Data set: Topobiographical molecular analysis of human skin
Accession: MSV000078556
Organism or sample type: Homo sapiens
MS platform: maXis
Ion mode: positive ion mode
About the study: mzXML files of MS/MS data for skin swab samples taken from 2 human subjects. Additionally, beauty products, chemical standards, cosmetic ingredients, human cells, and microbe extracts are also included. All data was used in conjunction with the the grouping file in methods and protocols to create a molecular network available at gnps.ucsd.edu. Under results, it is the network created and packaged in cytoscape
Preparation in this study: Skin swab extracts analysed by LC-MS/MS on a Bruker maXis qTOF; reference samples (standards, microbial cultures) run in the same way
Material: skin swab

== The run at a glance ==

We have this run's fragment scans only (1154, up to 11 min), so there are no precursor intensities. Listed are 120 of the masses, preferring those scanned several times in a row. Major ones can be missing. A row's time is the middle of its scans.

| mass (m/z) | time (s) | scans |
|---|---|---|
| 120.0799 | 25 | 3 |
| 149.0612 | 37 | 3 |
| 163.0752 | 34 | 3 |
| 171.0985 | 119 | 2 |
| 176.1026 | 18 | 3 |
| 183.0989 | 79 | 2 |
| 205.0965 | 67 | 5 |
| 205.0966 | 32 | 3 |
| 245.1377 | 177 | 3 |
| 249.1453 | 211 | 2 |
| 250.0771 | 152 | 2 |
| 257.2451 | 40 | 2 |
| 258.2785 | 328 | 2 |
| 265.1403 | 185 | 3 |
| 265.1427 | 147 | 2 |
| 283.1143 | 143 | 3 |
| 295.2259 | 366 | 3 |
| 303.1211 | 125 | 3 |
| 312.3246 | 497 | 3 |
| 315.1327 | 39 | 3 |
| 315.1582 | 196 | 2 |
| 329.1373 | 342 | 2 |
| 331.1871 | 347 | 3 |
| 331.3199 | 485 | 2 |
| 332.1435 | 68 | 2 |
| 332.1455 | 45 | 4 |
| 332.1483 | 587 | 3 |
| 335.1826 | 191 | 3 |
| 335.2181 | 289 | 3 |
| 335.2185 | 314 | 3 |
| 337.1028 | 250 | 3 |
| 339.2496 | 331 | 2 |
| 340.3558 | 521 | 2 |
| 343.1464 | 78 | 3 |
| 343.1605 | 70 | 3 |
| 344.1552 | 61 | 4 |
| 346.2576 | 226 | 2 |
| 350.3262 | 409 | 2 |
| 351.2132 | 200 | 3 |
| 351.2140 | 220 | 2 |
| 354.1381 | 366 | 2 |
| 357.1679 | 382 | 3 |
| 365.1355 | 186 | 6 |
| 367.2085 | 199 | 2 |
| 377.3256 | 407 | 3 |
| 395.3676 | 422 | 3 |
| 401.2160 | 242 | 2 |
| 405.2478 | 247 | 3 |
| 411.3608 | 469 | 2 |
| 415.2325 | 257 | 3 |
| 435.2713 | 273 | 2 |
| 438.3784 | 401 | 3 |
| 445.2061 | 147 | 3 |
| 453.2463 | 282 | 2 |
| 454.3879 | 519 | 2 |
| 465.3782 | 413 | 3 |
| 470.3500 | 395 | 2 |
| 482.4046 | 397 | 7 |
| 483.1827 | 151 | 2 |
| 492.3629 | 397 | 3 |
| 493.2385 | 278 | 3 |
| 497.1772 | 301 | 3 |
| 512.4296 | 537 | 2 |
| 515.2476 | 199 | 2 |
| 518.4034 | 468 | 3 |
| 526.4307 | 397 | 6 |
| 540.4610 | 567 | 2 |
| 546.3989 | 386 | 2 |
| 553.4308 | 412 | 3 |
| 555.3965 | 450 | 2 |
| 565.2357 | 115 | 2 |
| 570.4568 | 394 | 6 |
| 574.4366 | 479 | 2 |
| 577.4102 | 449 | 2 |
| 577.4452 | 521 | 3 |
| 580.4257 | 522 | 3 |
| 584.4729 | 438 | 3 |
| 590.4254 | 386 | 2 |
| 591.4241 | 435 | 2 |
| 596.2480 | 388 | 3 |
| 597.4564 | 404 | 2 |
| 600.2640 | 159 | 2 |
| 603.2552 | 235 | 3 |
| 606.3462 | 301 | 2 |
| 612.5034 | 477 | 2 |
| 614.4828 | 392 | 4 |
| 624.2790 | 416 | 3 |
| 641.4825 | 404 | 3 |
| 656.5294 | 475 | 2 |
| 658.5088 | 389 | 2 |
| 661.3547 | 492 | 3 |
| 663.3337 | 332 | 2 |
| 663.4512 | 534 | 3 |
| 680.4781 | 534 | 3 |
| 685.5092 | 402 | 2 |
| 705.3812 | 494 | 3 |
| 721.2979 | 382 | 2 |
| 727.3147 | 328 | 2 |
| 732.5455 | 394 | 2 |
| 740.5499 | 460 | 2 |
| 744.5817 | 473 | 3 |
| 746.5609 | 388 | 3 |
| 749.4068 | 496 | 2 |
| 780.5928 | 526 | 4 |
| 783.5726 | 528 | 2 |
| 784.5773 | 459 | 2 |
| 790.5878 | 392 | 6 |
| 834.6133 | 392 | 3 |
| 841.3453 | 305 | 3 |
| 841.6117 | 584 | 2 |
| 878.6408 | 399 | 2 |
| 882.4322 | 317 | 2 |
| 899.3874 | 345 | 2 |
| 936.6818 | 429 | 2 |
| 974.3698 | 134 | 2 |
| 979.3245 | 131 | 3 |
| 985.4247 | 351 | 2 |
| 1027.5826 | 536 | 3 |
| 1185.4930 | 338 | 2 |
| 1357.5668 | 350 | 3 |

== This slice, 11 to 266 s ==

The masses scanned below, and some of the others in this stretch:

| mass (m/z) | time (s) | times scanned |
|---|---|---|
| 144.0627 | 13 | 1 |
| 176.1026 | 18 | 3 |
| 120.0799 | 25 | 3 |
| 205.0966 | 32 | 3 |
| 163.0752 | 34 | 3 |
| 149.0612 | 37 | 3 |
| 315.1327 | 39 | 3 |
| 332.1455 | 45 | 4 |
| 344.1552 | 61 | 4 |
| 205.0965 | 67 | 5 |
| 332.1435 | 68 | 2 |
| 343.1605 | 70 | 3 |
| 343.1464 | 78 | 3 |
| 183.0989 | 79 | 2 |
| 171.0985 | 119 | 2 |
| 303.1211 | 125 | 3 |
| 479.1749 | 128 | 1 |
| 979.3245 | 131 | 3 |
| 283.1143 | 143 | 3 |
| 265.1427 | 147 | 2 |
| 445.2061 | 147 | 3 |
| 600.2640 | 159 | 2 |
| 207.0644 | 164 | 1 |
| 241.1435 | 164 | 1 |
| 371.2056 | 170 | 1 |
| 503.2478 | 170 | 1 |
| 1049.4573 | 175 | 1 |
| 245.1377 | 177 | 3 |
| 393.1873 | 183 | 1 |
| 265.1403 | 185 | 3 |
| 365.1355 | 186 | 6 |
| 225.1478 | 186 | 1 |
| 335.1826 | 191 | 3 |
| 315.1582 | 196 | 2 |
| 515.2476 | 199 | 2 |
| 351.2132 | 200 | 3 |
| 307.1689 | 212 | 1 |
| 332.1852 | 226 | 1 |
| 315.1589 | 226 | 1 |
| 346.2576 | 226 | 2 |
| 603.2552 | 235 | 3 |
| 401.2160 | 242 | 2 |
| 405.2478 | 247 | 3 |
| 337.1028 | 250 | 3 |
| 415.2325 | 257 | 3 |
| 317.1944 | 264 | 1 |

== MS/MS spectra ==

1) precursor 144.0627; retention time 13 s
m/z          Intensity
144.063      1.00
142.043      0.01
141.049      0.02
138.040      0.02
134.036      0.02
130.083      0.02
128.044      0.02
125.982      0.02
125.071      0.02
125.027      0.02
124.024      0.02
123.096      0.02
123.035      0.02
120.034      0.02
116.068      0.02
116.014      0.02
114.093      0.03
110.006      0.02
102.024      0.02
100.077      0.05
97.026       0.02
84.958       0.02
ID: Neutral losses: CO to 116.068. Tentative composition C4H11NNaO3+. Another ion of the same compound would help confirm this.

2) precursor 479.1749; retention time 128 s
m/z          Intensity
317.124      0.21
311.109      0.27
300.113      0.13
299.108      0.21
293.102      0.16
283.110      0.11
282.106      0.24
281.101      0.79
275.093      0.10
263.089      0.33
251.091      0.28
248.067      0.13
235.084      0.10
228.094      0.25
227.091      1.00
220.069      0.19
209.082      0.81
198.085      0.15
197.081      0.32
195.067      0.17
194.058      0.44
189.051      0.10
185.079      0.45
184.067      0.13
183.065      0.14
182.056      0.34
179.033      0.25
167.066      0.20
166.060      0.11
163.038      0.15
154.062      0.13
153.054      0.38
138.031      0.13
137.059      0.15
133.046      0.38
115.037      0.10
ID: Neutral losses: C6H10O5 to 317.124, C6H12O6 to 299.108. Fragment formulas: 227.091 C11H15O5+, 209.082 C11H13O4+. Likely Kelampayoside A, COc1cc(OC2OC(COC3OCC(O)(CO)C3O)C(O)C(O)C2O)cc(OC)c1OC or a close isomer (C20H30O13, [M+H]+). (p = 0.86). Class: Organooxygen compounds.
Ranked candidates for C20H30O13 [M+H]+:
0.23 Kelampayoside A, COc1cc(OC2OC(COC3OCC(O)(CO)C3O)C(O)C(O)C2O)cc(OC)c1OC
0.03 COc1cc(OC2OC(COC3OCC(O)C(O)C3O)C(O)C(O)C2O)cc(OC)c1OC
0.74 other

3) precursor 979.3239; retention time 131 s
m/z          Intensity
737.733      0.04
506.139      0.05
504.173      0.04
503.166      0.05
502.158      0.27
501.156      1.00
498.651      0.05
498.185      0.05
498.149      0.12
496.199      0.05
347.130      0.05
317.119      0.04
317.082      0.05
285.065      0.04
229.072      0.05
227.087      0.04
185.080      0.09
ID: Elutes with scan 2, and together they fit one molecule, C20H30O13, as [M+H]+ there and [2M+Na]+ here. So this ion is probably C40H60NaO26+.

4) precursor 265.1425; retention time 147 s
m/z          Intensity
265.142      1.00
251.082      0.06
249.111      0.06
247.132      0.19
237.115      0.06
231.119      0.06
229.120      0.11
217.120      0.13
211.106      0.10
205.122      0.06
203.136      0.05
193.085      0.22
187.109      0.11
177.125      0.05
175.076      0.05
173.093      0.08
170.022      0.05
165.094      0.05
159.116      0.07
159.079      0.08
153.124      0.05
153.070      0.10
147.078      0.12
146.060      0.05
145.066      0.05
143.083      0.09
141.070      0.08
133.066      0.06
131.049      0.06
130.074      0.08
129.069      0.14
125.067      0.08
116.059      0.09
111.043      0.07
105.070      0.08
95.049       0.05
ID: Peaks explained: 247.132 C15H19O3+, 193.085 C11H13O3+, 129.069 C10H9+. The ion is C15H21O4+. (p = 0.95)

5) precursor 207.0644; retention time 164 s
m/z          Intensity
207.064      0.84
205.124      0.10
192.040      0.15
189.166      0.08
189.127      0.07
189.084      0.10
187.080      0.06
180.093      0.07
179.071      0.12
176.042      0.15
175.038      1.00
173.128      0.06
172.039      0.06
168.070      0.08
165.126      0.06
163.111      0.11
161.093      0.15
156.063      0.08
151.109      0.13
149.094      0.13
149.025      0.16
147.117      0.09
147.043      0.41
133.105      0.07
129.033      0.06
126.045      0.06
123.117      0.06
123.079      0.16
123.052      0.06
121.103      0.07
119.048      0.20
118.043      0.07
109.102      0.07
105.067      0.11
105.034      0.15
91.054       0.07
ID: The ion is C11H11O4+. (p = 1.00).
Ranked candidates for C11H12O5 [M+H-H2O]+:
0.07 Sinapic acid, COc1cc(C=CC(=O)O)cc(OC)c1O
0.03 Garjasmin, COC(=O)C1=COC2OCC3(O)C=CC1C23
0.90 other

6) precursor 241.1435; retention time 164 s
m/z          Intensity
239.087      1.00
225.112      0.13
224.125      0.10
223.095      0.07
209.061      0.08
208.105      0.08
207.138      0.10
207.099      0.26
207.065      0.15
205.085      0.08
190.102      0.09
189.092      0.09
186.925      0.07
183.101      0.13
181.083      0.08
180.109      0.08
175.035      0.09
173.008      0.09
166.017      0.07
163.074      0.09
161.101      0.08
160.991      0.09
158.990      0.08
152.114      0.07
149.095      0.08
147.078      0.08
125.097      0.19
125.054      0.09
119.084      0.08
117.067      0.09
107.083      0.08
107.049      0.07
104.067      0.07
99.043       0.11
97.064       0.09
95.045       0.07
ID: Tentative composition C13H21O4+. This spectrum alone may not be enough to confirm it. Much of the strong signal is not assigned to this ion.

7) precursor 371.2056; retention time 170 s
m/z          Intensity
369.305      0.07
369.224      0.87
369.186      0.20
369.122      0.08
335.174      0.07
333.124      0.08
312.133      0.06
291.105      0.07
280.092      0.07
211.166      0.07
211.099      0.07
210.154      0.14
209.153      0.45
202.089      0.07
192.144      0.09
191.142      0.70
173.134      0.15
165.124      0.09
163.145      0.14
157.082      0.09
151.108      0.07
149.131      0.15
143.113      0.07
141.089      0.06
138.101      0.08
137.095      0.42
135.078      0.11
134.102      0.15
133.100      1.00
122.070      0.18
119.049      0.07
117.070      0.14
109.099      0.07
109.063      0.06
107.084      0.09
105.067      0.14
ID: Fragment formulas: 209.153 C13H21O2+, 191.142 C13H19O+, 137.095 C9H13O+, 133.100 C10H13+. The ion is C19H31O7+. (p = 0.96)

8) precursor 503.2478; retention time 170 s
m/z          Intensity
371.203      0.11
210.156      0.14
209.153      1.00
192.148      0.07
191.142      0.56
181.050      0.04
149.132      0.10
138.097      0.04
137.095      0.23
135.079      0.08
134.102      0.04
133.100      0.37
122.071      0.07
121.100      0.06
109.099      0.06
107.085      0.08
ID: Assigned ions: 371.203 C19H31O7+, 209.153 C13H21O2+, 191.142 C13H19O+, 149.132 C11H17+, 137.095 C9H13O+, 133.100 C10H13+. Likely formula C24H38O11 ([M+H]+, ion C24H39O11+). (p = 0.95). Class: Fatty Acyls.
Ranked candidates for C24H38O11 [M+H]+:
0.25 CC1=C(C=CC(C)OC2OC(COC3OCC(O)C(O)C3O)C(O)C(O)C2O)C(C)(C)CC(=O)C1
0.07 CC1=CC(=O)CC(C)(C)C1C=CC(C)OC1OC(COC2OC(CO)C(O)C2O)C(O)C(O)C1O
0.05 CC1=C(C=CC(C)OC2OC(CO)C(O)C(O)C2OC2OCC(O)(CO)C2O)C(C)(C)CC(=O)C1
0.03 3-Oxo-alpha-ionol 9-[apiosyl-(1->6)-glucoside], CC1=CC(=O)CC(C)(C)C1C=CC(C)OC1OC(COC2OCC(O)(CO)C2O)C(O)C(O)C1O
0.60 other

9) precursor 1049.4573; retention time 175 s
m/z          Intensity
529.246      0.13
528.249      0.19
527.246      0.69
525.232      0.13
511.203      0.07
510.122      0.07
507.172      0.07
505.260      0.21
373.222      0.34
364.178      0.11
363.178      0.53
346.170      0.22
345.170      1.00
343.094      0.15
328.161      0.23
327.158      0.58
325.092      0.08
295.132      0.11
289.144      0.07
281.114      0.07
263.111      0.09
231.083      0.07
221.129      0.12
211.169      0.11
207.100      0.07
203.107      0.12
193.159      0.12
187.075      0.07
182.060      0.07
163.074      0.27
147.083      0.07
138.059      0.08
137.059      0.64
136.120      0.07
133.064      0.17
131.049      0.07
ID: Assigned ions: 373.222 C19H33O7+, 363.178 C20H27O6+, 327.158 C20H23O4+, 137.059 C8H9O2+. The ion is C52H73O22+. (p = 0.97) Class: Lignan glycosides.

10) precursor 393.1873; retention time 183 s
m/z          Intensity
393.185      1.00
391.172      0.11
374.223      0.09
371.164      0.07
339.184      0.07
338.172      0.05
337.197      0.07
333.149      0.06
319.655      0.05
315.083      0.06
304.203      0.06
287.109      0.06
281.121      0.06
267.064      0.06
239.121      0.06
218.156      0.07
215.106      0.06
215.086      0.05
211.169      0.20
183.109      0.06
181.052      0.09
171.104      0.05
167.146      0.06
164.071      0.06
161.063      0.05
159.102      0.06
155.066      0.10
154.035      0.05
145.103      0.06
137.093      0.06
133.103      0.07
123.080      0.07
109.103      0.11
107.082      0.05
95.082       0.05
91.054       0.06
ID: Tentative composition C19H30NaO7+. Another ion of the same compound would help confirm this.

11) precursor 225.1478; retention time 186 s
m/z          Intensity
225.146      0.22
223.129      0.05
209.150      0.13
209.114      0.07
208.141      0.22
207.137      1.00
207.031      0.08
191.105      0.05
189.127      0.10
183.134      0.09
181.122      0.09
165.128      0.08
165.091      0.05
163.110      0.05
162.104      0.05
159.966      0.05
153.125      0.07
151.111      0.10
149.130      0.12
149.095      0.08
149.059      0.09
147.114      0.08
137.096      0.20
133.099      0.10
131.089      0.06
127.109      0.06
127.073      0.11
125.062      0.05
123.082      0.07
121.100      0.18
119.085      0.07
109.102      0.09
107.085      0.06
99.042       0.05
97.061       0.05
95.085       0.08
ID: Peaks explained: 207.137 C13H19O2+, 151.111 C10H15O+, 137.096 C9H13O+, 133.099 C10H13+, 127.073 C7H11O2+, 121.100 C9H13+. Likely formula C13H20O3 ([M+H]+, ion C13H21O3+). (p = 0.91)

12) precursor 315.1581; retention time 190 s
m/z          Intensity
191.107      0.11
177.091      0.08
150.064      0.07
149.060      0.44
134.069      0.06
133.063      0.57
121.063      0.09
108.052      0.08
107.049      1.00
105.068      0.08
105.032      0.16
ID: Assigned product ions: 133.063 C9H9O+, 107.049 C7H7O+. The ion is C19H23O4+. (p = 1.00) Class: Diarylheptanoids. May be an in-source fragment.

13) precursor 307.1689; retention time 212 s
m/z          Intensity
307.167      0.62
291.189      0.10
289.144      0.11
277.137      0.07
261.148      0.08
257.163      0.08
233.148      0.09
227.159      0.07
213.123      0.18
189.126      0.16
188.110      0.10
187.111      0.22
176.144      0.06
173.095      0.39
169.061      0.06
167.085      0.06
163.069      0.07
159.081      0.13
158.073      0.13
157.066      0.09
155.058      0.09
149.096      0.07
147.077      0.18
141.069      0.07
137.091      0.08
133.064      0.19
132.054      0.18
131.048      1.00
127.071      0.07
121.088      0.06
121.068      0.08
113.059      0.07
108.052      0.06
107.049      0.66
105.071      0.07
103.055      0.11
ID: The ion is C21H23O2+. (p = 0.98)

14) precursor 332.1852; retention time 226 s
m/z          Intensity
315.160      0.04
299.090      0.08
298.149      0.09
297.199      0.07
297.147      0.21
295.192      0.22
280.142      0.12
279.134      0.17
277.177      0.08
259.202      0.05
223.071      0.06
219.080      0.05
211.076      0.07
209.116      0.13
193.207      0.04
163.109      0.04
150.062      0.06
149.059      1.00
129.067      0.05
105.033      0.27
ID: Neutral losses: H2O + NH3 to 297.147. Tentative composition C19H26NO4+. (p = 0.84)

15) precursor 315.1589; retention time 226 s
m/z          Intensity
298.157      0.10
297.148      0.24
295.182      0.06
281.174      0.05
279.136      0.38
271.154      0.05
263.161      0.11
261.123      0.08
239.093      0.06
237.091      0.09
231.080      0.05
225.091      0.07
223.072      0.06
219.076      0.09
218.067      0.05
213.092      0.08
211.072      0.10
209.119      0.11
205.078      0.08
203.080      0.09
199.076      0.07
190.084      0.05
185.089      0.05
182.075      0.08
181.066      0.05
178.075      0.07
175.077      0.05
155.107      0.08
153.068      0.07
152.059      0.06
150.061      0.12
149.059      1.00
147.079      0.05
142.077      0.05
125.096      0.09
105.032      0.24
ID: Fragment formulas: 297.148 C19H21O3+, 279.136 C19H19O2+, 149.059 C9H9O2+. The ion is C19H23O4+. (p = 0.95)

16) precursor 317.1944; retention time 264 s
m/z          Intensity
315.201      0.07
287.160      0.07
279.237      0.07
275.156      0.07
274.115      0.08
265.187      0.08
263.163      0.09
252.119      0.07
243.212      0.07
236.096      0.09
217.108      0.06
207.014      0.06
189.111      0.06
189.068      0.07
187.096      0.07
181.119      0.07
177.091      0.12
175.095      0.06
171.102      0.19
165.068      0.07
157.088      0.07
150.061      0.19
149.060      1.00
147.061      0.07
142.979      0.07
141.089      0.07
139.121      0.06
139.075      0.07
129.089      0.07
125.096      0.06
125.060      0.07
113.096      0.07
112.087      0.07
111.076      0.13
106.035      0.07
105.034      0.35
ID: Likely formula C16H28O6 ([M+H]+, ion C16H29O6+). This scan alone may not settle the call. (p = 0.77).
Ranked candidates for C16H28O6 [M+H]+:
0.10 O=C(O)CCCCCCCCCOC(=O)CCCCC(=O)O (in silico)
0.03 CCCCCCCC(CC(=O)O)OC(=O)CCCCC(=O)O (in silico)
0.03 2-hydroxy-2-(5-hydroxynonan-5-yl)-1,3-dioxonane-4,9-dione, CCCCC(O)(CCCC)C1(O)OC(=O)CCCCC(=O)O1
0.84 other

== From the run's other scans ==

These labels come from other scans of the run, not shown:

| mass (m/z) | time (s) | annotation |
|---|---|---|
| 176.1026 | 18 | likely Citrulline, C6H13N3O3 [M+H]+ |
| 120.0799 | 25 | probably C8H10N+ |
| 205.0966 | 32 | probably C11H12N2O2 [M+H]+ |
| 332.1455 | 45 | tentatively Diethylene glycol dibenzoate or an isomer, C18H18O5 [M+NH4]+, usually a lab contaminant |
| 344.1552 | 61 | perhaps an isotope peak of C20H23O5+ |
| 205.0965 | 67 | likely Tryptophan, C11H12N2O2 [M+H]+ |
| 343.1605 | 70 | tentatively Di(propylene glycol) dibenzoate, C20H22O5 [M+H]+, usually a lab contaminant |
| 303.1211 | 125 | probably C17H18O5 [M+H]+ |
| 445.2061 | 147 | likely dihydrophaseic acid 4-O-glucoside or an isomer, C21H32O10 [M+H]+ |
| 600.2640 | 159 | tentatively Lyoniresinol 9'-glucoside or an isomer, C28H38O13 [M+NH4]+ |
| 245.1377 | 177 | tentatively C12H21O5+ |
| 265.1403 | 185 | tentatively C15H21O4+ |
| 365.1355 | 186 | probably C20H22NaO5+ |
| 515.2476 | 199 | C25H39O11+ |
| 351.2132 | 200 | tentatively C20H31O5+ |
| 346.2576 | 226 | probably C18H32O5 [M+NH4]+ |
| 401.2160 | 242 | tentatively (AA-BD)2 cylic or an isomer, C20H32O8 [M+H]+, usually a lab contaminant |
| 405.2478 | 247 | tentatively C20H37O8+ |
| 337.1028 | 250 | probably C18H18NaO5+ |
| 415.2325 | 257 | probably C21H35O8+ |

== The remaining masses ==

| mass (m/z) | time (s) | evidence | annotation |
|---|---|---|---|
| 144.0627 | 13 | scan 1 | tentatively C4H11NNaO3+ |
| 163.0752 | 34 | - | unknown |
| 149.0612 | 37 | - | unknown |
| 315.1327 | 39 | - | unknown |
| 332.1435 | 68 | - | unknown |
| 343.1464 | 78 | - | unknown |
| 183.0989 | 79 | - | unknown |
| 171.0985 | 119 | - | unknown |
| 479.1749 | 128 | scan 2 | likely Kelampayoside A or an isomer, C20H30O13 [M+H]+ |
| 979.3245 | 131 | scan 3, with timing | probably [2M+Na]+ of the molecule that gives 479.1749 (likely Kelampayoside A or an isomer) |
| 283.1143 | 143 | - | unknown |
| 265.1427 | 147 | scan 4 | C15H21O4+ |
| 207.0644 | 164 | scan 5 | C11H11O4+ |
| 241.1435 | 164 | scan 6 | tentatively C13H21O4+ (the spectrum may be mixed) |
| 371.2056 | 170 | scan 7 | C19H31O7+ |
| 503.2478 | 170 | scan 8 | probably C24H38O11 [M+H]+ |
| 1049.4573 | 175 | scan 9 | C52H73O22+ |
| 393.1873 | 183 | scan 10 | tentatively C19H30NaO7+ |
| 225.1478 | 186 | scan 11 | probably C13H20O3 [M+H]+ |
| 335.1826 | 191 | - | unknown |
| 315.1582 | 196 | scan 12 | C19H23O4+ |
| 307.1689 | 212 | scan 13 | C21H23O2+ |
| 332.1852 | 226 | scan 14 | tentatively C19H26NO4+ |
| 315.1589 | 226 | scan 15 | C19H23O4+ |
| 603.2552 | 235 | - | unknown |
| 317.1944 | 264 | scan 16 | probably C16H28O6 [M+H]+ |

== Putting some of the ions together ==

- At 128 s, 2 masses probably come from one molecule, likely Kelampayoside A or an isomer (C20H30O13): 479.1749 [M+H]+ and 979.3245 [2M+Na]+.